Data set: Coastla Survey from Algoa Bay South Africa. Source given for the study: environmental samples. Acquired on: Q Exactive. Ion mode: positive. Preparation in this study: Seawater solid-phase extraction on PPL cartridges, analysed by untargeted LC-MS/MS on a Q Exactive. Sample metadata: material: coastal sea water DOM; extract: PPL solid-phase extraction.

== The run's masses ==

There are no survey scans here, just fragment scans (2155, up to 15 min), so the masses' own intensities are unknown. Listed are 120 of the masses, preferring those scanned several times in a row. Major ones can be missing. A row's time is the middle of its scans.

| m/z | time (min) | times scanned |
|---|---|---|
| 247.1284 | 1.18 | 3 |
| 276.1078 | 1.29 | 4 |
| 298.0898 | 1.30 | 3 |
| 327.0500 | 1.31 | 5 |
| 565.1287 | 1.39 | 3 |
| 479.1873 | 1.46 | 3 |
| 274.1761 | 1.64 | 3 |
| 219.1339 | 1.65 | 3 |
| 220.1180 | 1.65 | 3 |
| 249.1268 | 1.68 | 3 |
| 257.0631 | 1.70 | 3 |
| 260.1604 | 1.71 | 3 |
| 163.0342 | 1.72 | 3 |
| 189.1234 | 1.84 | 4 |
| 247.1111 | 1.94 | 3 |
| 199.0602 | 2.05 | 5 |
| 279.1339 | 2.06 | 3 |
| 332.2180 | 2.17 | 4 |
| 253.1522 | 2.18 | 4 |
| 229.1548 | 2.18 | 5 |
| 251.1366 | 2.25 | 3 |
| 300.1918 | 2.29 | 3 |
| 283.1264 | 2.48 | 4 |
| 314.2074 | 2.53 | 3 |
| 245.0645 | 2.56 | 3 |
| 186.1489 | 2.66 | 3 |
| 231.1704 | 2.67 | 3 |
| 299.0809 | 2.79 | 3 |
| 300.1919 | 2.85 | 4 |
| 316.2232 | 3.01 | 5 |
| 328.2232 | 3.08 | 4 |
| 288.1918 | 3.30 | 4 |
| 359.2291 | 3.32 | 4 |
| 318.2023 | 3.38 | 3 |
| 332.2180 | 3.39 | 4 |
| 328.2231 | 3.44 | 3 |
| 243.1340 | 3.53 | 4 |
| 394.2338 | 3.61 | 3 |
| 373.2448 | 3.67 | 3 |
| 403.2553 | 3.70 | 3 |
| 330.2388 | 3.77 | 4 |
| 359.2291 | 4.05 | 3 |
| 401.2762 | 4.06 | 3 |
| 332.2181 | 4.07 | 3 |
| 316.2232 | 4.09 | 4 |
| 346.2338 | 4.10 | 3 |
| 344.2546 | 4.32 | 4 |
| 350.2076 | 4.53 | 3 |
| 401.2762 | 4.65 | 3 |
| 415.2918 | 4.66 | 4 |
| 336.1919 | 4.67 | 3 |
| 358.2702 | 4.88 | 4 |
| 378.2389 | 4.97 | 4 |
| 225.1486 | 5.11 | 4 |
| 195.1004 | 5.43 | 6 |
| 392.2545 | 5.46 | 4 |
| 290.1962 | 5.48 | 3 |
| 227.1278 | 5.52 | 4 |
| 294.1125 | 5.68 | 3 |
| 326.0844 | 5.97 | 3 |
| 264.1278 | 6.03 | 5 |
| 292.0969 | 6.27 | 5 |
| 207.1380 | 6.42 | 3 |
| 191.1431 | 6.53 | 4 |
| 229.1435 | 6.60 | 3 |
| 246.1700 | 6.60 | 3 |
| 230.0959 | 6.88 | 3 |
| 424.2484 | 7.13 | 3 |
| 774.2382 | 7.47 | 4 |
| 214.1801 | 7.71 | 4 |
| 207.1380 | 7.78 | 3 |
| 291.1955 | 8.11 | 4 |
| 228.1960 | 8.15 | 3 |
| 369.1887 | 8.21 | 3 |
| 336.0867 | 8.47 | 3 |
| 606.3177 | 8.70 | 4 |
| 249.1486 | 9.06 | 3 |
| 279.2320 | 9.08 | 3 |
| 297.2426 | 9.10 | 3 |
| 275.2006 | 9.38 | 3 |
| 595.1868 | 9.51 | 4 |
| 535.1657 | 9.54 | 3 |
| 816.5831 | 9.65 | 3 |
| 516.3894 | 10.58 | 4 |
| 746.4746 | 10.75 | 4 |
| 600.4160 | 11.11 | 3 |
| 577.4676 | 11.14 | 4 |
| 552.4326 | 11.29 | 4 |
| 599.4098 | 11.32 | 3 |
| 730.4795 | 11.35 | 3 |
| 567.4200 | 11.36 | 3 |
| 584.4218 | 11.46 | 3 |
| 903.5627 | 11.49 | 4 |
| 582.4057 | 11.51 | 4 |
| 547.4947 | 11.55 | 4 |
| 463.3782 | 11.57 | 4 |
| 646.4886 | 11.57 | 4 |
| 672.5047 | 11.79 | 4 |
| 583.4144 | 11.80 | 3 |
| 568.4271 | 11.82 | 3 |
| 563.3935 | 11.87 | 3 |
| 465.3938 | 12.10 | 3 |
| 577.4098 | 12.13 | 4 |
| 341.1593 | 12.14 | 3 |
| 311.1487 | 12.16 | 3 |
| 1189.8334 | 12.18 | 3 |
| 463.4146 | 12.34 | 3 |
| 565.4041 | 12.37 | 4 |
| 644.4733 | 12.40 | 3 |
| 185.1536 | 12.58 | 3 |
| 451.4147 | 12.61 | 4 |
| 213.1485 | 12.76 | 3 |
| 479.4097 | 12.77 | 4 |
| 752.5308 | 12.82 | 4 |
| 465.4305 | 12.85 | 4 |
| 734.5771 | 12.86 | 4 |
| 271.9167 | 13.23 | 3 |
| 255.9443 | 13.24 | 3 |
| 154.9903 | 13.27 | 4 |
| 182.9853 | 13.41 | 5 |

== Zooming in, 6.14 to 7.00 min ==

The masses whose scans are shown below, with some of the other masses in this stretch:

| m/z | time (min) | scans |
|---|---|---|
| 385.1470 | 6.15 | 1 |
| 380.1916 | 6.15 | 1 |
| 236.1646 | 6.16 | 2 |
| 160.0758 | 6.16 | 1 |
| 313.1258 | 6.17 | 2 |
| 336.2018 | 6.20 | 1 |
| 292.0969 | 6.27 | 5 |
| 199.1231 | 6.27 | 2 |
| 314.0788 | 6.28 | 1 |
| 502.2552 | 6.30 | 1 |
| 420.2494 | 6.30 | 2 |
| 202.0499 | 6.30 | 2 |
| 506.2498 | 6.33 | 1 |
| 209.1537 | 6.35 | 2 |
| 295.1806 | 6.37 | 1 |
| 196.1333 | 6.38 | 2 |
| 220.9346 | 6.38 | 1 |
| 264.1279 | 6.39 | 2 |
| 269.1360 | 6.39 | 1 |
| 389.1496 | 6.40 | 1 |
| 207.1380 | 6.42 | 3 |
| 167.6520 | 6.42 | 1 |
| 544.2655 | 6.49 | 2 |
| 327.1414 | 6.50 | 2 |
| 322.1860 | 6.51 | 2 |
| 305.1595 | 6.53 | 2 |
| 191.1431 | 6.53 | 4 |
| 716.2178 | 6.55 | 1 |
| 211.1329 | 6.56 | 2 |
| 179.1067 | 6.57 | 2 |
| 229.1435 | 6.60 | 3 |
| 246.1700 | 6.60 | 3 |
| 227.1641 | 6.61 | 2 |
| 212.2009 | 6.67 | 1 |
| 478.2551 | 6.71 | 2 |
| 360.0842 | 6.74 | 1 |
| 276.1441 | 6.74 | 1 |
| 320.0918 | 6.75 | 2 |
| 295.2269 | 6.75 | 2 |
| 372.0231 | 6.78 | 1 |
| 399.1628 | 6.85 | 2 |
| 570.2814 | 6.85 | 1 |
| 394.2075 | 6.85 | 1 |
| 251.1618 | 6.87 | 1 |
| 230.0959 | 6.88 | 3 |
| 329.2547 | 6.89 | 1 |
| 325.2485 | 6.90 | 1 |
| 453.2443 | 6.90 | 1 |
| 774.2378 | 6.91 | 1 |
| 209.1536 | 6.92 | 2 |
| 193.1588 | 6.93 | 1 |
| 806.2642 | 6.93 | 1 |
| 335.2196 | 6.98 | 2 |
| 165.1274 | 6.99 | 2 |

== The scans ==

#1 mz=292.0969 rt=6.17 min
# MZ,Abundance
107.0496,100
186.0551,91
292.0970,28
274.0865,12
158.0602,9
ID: Composition C18H14NO3+; not identified further.
Fragment ions:
- 107.0496 C7H7O+
- 158.0602 C10H8NO+
- 186.0551 C11H8NO2+
- 274.0865 C18H12NO2+
- 292.0970 C18H14NO3+ precursor

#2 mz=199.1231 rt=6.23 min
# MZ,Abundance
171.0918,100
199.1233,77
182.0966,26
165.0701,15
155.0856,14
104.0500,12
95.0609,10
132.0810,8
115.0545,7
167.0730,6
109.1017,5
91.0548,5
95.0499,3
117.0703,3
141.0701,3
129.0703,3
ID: Ion C13H15N2+, likely [M+H]+ of C13H14N2; structure open.
Fragment ions:
- 91.0548 C7H7+
- 95.0609 C5H7N2+
- 104.0500 C7H6N+
- 115.0545 C9H7+
- 132.0810 C9H10N+
- 155.0856 C12H11+
- 171.0918 C11H11N2+
- 182.0966 C13H12N+
- 199.1233 C13H15N2+ precursor

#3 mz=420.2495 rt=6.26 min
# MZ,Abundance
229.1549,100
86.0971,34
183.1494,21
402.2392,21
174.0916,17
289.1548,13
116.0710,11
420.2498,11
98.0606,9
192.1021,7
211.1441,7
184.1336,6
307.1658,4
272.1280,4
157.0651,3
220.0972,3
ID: Ion C22H34N3O5+, likely [M+H]+ of C22H33N3O5; structure open.
Fragment ions:
- 86.0971 C5H12N+
- 98.0606 C5H8NO+
- 116.0710 C5H10NO2+
- 174.0916 C11H12NO+
- 183.1494 C10H19N2O+
- 184.1336 C10H18NO2+
- 192.1021 C11H14NO2+
- 211.1441 C11H19N2O2+
- 229.1549 C11H21N2O3+
- 289.1548 C16H21N2O3+
- 402.2392 C22H32N3O4+
- 420.2498 C22H34N3O5+ precursor

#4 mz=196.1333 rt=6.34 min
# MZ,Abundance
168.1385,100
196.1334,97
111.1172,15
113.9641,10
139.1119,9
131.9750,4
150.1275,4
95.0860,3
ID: Composition C11H18NO2+; not identified further.
Fragment ions:
- 111.1172 C8H15+
- 139.1119 C9H15O+
- 168.1385 C10H18NO+
- 196.1334 C11H18NO2+ precursor

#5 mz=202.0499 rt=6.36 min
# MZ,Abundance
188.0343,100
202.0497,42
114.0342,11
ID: Ion C11H8NO3+, likely [M+H]+ of C11H7NO3; structure open.
Fragment ions:
- 188.0343 C10H6NO3+
- 202.0497 C11H8NO3+ precursor

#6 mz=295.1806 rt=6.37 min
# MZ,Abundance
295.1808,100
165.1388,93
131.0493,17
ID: Ion C19H23N2O+, likely [M+H]+ of C19H22N2O; structure open.
Fragment ions:
- 131.0493 C9H7O+
- 165.1388 C10H17N2+
- 295.1808 C19H23N2O+ precursor

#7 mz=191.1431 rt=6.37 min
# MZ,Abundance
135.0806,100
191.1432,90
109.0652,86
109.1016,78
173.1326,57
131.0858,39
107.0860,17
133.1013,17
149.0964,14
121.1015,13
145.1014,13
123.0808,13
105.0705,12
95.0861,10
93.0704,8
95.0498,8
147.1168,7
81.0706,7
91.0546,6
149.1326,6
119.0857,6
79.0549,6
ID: Composition C13H19O+; not identified further.
Fragment ions:
- 79.0549 C6H7+
- 81.0706 C6H9+
- 91.0546 C7H7+
- 93.0704 C7H9+
- 95.0498 C6H7O+
- 95.0861 C7H11+
- 105.0705 C8H9+
- 107.0860 C8H11+
- 109.0652 C7H9O+
- 109.1016 C8H13+
- 119.0857 C9H11+
- 121.1015 C9H13+
- 123.0808 C8H11O+
- 131.0858 C10H11+
- 133.1013 C10H13+
- 135.0806 C9H11O+
- 145.1014 C11H13+
- 147.1168 C11H15+
- 149.0964 C10H13O+
- 149.1326 C11H17+
- 173.1326 C13H17+
- 191.1432 C13H19O+ precursor

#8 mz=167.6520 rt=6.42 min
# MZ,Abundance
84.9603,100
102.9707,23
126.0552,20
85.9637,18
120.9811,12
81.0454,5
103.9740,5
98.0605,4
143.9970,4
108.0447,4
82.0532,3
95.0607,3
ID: No confident formula. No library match.

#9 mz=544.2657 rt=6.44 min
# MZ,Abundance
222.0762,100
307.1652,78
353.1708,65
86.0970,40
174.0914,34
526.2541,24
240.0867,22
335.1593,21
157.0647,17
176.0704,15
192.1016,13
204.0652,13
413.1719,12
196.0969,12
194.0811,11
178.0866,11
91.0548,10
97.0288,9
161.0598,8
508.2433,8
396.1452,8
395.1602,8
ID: Ion C28H38N3O8+, likely [M+H]+ of C28H37N3O8; structure open. Likely class: Carboxylic acids and derivatives.
Fragment ions:
- 86.0970 C5H12N+
- 91.0548 C7H7+
- 97.0288 C5H5O2+
- 157.0647 C11H9O+
- 161.0598 C10H9O2+
- 174.0914 C11H12NO+
- 176.0704 C10H10NO2+
- 178.0866 C10H12NO2+
- 192.1016 C11H14NO2+
- 194.0811 C10H12NO3+
- 196.0969 C10H14NO3+
- 204.0652 C11H10NO3+
- 222.0762 C11H12NO4+
- 240.0867 C11H14NO5+
- 307.1652 C16H23N2O4+
- 353.1708 C17H25N2O6+
- 395.1602 C22H23N2O5+
- 396.1452 C22H22NO6+
- 413.1719 C22H25N2O6+

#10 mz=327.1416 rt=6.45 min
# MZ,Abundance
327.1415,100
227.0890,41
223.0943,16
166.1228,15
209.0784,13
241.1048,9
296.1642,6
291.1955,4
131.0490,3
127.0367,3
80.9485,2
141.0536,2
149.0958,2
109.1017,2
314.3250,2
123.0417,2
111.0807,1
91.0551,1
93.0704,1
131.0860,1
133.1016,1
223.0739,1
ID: Ion C14H24NaO7+, likely [M+Na]+ of C14H24O7; structure open.
Fragment ions:
- 109.1017 C8H13+
- 127.0367 C4H8NaO3+
- 131.0490 C9H7O+
- 149.0958 C10H13O+
- 209.0784 C9H14NaO4+
- 223.0943 C10H16NaO4+
- 227.0890 C9H16NaO5+
- 241.1048 C10H18NaO5+
- 327.1415 C14H24NaO7+ precursor

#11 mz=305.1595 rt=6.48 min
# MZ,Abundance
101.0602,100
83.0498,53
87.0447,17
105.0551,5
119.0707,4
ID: Elutes with scan 10, and together they fit one molecule, C14H24O7, as [M+Na]+ there and [M+H]+ here. So this ion is probably C14H25O7+.
Fragment ions:
- 83.0498 C5H7O+
- 87.0447 C4H7O2+
- 101.0602 C5H9O2+
- 105.0551 C4H9O3+

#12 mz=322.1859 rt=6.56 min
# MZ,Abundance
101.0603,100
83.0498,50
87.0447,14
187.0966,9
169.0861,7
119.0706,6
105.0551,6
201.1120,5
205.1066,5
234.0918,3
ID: Elutes with scan 10, and together they fit one molecule, C14H24O7, as [M+Na]+ there and [M+NH4]+ here. So this ion is probably C14H28NO7+.
Fragment ions:
- 83.0498 C5H7O+
- 87.0447 C4H7O2+
- 101.0603 C5H9O2+
- 105.0551 C4H9O3+
- 119.0706 C5H11O3+
- 169.0861 C9H13O3+
- 187.0966 C9H15O4+
- 201.1120 C10H17O4+
- 205.1066 C9H17O5+

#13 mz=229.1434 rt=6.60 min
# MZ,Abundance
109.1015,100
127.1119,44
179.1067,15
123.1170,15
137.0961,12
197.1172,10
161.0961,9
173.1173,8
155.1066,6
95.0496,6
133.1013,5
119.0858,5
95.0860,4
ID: Ion C12H21O4+, likely [M+H]+ of C12H20O4; structure open. Likely class: Keto acids and derivatives.
Fragment ions:
- 95.0496 C6H7O+
- 109.1015 C8H13+
- 119.0858 C9H11+
- 123.1170 C9H15+
- 127.1119 C8H15O+
- 133.1013 C10H13+
- 137.0961 C9H13O+
- 155.1066 C9H15O2+
- 161.0961 C11H13O+
- 173.1173 C9H17O3+
- 179.1067 C11H15O2+
- 197.1172 C11H17O3+

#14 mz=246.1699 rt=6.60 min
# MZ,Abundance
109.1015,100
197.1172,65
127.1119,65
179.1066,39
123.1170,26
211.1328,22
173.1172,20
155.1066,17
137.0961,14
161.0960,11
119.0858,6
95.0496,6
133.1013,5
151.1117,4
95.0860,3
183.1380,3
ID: Comes out with scan 13, and together they fit one molecule, C12H20O4, as [M+H]+ there and [M+NH4]+ here. So this ion is probably C12H24NO4+.
Fragment ions:
- 95.0496 C6H7O+
- 109.1015 C8H13+
- 119.0858 C9H11+
- 123.1170 C9H15+
- 127.1119 C8H15O+
- 133.1013 C10H13+
- 137.0961 C9H13O+
- 155.1066 C9H15O2+
- 161.0960 C11H13O+
- 173.1172 C9H17O3+
- 179.1066 C11H15O2+
- 197.1172 C11H17O3+
- 211.1328 C12H19O3+

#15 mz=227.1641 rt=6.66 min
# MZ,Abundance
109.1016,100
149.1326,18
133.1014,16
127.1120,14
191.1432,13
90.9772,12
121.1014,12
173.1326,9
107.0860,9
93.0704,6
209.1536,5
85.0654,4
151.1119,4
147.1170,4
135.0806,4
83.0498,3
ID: Composition C13H23O3+; not identified further.
Fragment ions:
- 85.0654 C5H9O+
- 93.0704 C7H9+
- 107.0860 C8H11+
- 109.1016 C8H13+
- 121.1014 C9H13+
- 127.1120 C8H15O+
- 133.1014 C10H13+
- 149.1326 C11H17+
- 151.1119 C10H15O+
- 173.1326 C13H17+
- 191.1432 C13H19O+
- 209.1536 C13H21O2+

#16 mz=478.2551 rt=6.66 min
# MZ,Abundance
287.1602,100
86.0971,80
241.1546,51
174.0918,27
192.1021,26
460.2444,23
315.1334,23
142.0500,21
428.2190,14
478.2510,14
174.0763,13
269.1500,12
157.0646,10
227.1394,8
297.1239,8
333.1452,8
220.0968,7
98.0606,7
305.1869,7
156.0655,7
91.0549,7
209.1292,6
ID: Ion C24H36N3O7+, likely [M+H]+ of C24H35N3O7; structure open.
Fragment ions:
- 86.0971 C5H12N+
- 91.0549 C7H7+
- 98.0606 C5H8NO+
- 142.0500 C6H8NO3+
- 156.0655 C7H10NO3+
- 157.0646 C11H9O+
- 174.0763 C7H12NO4+
- 174.0918 C11H12NO+
- 192.1021 C11H14NO2+
- 209.1292 C11H17N2O2+
- 220.0968 C12H14NO3+
- 227.1394 C11H19N2O3+
- 241.1546 C12H21N2O3+
- 269.1500 C13H21N2O4+
- 287.1602 C13H23N2O5+
- 305.1869 C17H25N2O3+
- 333.1452 C17H21N2O5+
- 428.2190 C23H30N3O5+
- 460.2444 C24H34N3O6+
- 478.2510 C24H36N3O7+ precursor

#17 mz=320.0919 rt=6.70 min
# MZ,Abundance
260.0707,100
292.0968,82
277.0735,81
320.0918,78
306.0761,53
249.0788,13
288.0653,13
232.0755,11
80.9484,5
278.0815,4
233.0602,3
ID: Composition C19H14NO4+; not identified further.
Fragment ions:
- 232.0755 C16H10NO+
- 249.0788 C16H11NO2+•
- 260.0707 C17H10NO2+
- 277.0735 C17H11NO3+•
- 288.0653 C18H10NO3+
- 292.0968 C18H14NO3+
- 306.0761 C18H12NO4+
- 320.0918 C19H14NO4+ precursor

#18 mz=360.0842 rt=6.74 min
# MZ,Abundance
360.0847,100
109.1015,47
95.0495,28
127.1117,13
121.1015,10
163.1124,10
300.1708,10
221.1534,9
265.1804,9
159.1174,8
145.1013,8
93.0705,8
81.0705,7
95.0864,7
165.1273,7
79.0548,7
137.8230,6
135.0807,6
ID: Formula candidates: C14H19NO8P+, score 0.63; C19H15NNaO5+, score 0.12. The first would be C14H18NO8P as [M+H]+. Under C14H19NO8P+: fragments: 165.1273 C11H17O+, 163.1124 C11H15O+, 159.1174 C12H15+, 145.1013 C11H13+, 135.0807 C9H11O+, 127.1117 C8H15O+, 121.1015 C9H13+, 109.1015 C8H13+, 95.0864 C7H11+, 95.0495 C6H7O+, 93.0705 C7H9+, 81.0705 C6H9+, 79.0548 C6H7+. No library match.

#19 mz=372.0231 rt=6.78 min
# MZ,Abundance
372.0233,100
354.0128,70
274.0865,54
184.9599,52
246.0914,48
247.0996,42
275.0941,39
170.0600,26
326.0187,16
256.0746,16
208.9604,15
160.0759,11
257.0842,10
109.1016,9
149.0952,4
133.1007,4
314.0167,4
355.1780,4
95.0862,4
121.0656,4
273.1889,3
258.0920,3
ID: Ion C18H15BrNO3+, likely [M+H]+ of C18H14BrNO3; structure open.
Fragment ions:
- 121.0656 C8H9O+
- 160.0759 C10H10NO+
- 170.0600 C11H8NO+
- 184.9599 C7H6BrO+
- 208.9604 C9H6BrO+
- 246.0914 C17H12NO+
- 247.0996 C17H13NO+•
- 257.0842 C18H11NO+•
- 258.0920 C18H12NO+
- 274.0865 C18H12NO2+
- 275.0941 C18H13NO2+•
- 326.0187 C17H13BrNO+
- 354.0128 C18H13BrNO2+
- 372.0233 C18H15BrNO3+ precursor

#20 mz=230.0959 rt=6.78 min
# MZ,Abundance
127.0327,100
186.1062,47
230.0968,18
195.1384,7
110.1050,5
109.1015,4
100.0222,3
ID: Composition C9H16N3O2S+; not identified further. Likely class: Carboxylic acids and derivatives.
Fragment ions:
- 127.0327 C5H7N2S+
- 186.1062 C8H16N3S+
- 230.0968 C9H16N3O2S+ precursor

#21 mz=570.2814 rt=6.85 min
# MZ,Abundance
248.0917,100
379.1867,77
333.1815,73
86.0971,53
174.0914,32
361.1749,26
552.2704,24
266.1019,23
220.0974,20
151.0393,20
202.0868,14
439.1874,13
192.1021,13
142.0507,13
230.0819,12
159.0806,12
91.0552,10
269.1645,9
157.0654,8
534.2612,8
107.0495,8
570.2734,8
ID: Ion C30H40N3O8+, likely [M+H]+ of C30H39N3O8; structure open. Likely class: Carboxylic acids and derivatives.
Fragment ions:
- 86.0971 C5H12N+
- 91.0552 C7H7+
- 107.0495 C7H7O+
- 142.0507 C6H8NO3+
- 151.0393 C8H7O3+
- 157.0654 C11H9O+
- 159.0806 C11H11O+
- 174.0914 C11H12NO+
- 192.1021 C11H14NO2+
- 202.0868 C12H12NO2+
- 220.0974 C12H14NO3+
- 230.0819 C13H12NO3+
- 248.0917 C13H14NO4+
- 266.1019 C13H16NO5+
- 269.1645 C17H21N2O+
- 333.1815 C18H25N2O4+
- 361.1749 C16H27NO8+•
- 379.1867 C19H27N2O6+
- 439.1874 C24H27N2O6+
- 534.2612 C30H36N3O6+
- 552.2704 C30H38N3O7+

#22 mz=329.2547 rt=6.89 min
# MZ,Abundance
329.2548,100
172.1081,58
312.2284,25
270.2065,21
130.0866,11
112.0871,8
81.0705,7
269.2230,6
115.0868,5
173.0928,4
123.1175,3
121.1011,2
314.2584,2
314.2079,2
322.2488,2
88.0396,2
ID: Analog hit: a known compound | CCCCCCCCC(=O)NCCCCN=C(N)N | [M+H]+ | delta +58.0055 | +C2H2O2. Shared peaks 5, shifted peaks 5. So [M+H]+ of C16H32N4O3. The link is tentative.
Fragment ions:
- 81.0705 C6H9+
- 115.0868 C5H11N2O+
- 123.1175 C9H15+
- 130.0866 C6H12NO2+
- 172.1081 C7H14N3O2+
- 173.0928 C7H13N2O3+
- 269.2230 C15H29N2O2+
- 270.2065 C15H28NO3+
- 312.2284 C16H30N3O3+
- 329.2548 C16H33N4O3+ precursor

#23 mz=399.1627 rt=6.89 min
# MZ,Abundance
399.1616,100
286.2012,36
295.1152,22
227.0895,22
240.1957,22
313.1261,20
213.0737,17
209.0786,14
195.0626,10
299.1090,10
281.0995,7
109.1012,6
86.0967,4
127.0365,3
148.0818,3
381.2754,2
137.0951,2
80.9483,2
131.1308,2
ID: Small ions: 109.1012 C8H13+, 86.0967 C5H12N+. No confident formula. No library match.

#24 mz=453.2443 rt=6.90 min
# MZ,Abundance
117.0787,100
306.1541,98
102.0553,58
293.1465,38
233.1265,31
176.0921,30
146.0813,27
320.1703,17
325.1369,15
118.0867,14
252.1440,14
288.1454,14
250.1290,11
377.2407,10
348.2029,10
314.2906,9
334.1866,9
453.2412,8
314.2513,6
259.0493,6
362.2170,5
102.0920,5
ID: Small ions: 146.0813 C6H12NO3+, 118.0867 C5H12NO2+, 102.0553 C4H8NO2+. No confident formula. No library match.

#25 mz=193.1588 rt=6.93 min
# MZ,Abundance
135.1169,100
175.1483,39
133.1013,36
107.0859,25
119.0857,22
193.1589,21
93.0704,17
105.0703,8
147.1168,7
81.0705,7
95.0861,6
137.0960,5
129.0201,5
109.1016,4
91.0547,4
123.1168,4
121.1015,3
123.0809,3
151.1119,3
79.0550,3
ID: Ion C13H21O+, likely [M+H]+ of C13H20O; structure open.
Fragment ions:
- 81.0705 C6H9+
- 91.0547 C7H7+
- 93.0704 C7H9+
- 95.0861 C7H11+
- 105.0703 C8H9+
- 107.0859 C8H11+
- 109.1016 C8H13+
- 119.0857 C9H11+
- 133.1013 C10H13+
- 135.1169 C10H15+
- 137.0960 C9H13O+
- 147.1168 C11H15+
- 175.1483 C13H19+
- 193.1589 C13H21O+ precursor
Structure candidates for C13H20O [M+H]+, most likely first:
- 10% Ionone, CC(=O)C=CC1C(C)=CCCC1(C)C
- 5% 1-(3-methyl-6-prop-1-en-2-ylcyclohex-2-en-1-yl)propan-2-one, C=C(C)C1CCC(C)=CC1CC(C)=O
- 4% pseudoionone, CC(=O)C=CC=C(C)CCC=C(C)C
- 81% none of these

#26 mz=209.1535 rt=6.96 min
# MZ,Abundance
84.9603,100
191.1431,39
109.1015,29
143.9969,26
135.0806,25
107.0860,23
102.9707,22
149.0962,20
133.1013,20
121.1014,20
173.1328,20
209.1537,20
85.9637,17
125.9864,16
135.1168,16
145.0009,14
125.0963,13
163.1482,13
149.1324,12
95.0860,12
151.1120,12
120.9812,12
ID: Ion C13H21O2+, likely [M+H]+ of C13H20O2; structure open.
Fragment ions:
- 95.0860 C7H11+
- 107.0860 C8H11+
- 109.1015 C8H13+
- 121.1014 C9H13+
- 125.0963 C8H13O+
- 133.1013 C10H13+
- 135.0806 C9H11O+
- 135.1168 C10H15+
- 149.0962 C10H13O+
- 149.1324 C11H17+
- 151.1120 C10H15O+
- 163.1482 C12H19+
- 173.1328 C13H17+
- 191.1431 C13H19O+
- 209.1537 C13H21O2+ precursor

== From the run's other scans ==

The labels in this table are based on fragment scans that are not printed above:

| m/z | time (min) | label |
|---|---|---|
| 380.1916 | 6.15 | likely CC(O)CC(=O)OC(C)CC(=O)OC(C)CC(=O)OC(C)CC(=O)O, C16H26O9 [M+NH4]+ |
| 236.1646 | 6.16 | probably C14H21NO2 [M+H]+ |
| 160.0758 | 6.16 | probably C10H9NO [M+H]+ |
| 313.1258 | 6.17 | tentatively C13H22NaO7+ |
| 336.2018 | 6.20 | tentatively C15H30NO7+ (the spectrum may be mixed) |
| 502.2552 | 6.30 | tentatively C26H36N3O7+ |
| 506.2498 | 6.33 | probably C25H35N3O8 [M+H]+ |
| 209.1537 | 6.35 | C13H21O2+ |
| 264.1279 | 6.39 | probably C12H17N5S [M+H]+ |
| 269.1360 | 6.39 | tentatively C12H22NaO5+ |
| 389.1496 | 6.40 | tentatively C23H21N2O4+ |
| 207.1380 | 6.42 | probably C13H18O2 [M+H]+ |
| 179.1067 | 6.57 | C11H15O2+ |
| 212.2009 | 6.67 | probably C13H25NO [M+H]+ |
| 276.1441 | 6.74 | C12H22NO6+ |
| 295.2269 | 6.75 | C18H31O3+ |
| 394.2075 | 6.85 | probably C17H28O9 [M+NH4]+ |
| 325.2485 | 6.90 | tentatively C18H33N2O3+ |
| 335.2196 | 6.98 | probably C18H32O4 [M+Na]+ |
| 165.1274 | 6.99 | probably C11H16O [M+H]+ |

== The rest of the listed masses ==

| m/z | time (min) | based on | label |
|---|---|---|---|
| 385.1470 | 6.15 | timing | probably [M+Na]+ of the molecule that gives 380.1916 (C16H26O9) |
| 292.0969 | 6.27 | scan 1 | C18H14NO3+ |
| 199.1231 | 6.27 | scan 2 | probably C13H14N2 [M+H]+ |
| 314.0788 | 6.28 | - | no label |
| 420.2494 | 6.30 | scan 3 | probably C22H33N3O5 [M+H]+ |
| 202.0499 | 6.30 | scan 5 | probably C11H7NO3 [M+H]+ |
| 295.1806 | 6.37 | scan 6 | probably C19H22N2O [M+H]+ |
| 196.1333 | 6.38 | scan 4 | C11H18NO2+ |
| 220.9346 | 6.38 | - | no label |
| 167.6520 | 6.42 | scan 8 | no label |
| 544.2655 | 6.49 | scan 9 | probably C28H37N3O8 [M+H]+ |
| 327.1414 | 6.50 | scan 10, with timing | probably [M+Na]+ of the molecule that gives 305.1595 (C14H24O7) |
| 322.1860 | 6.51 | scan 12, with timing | probably [M+NH4]+ of the molecule that gives 305.1595 (C14H24O7) |
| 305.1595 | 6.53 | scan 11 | probably C14H24O7 [M+H]+ |
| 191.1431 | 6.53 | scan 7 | C13H19O+ |
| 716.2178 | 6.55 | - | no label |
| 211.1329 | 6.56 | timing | probably [M+H-H2O]+ of the molecule that gives 229.1435 (C12H20O4) |
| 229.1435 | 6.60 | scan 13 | probably C12H20O4 [M+H]+ |
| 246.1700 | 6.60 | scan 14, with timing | probably [M+NH4]+ of the molecule that gives 229.1435 (C12H20O4) |
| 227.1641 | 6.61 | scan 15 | C13H23O3+ |
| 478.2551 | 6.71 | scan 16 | probably C24H35N3O7 [M+H]+ |
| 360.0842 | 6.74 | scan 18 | no label |
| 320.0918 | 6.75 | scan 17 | C19H14NO4+ |
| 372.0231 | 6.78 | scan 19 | probably C18H14BrNO3 [M+H]+ |
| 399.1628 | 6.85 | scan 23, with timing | probably [M+Na]+ of the molecule that gives 394.2075 (C17H28O9) |
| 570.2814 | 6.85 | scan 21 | probably C30H39N3O8 [M+H]+ |
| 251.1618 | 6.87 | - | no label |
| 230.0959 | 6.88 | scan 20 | C9H16N3O2S+ |
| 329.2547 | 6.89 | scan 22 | probably C16H32N4O3 [M+H]+ |
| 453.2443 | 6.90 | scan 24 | no label |
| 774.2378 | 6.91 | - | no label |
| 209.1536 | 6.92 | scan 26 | probably C13H20O2 [M+H]+ |
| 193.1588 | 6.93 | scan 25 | probably C13H20O [M+H]+ |
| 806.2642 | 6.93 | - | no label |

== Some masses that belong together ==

- At 6.15 min, 2 masses probably come from one molecule, likely CC(O)CC(=O)OC(C)CC(=O)OC(C)CC(=O)OC(C)CC(=O)O (C16H26O9): 380.1916 [M+NH4]+ and 385.1470 [M+Na]+.
- At 6.53 min, 3 masses probably come from one molecule, C14H24O7: 305.1595 [M+H]+, 327.1414 [M+Na]+ and 322.1860 [M+NH4]+.
- At 6.60 min, 3 masses probably come from one molecule, C12H20O4: 229.1435 [M+H]+, 246.1700 [M+NH4]+ and 211.1329 [M+H-H2O]+.
- At 6.85 min, 2 masses probably come from one molecule, C17H28O9: 394.2075 [M+NH4]+ and 399.1628 [M+Na]+.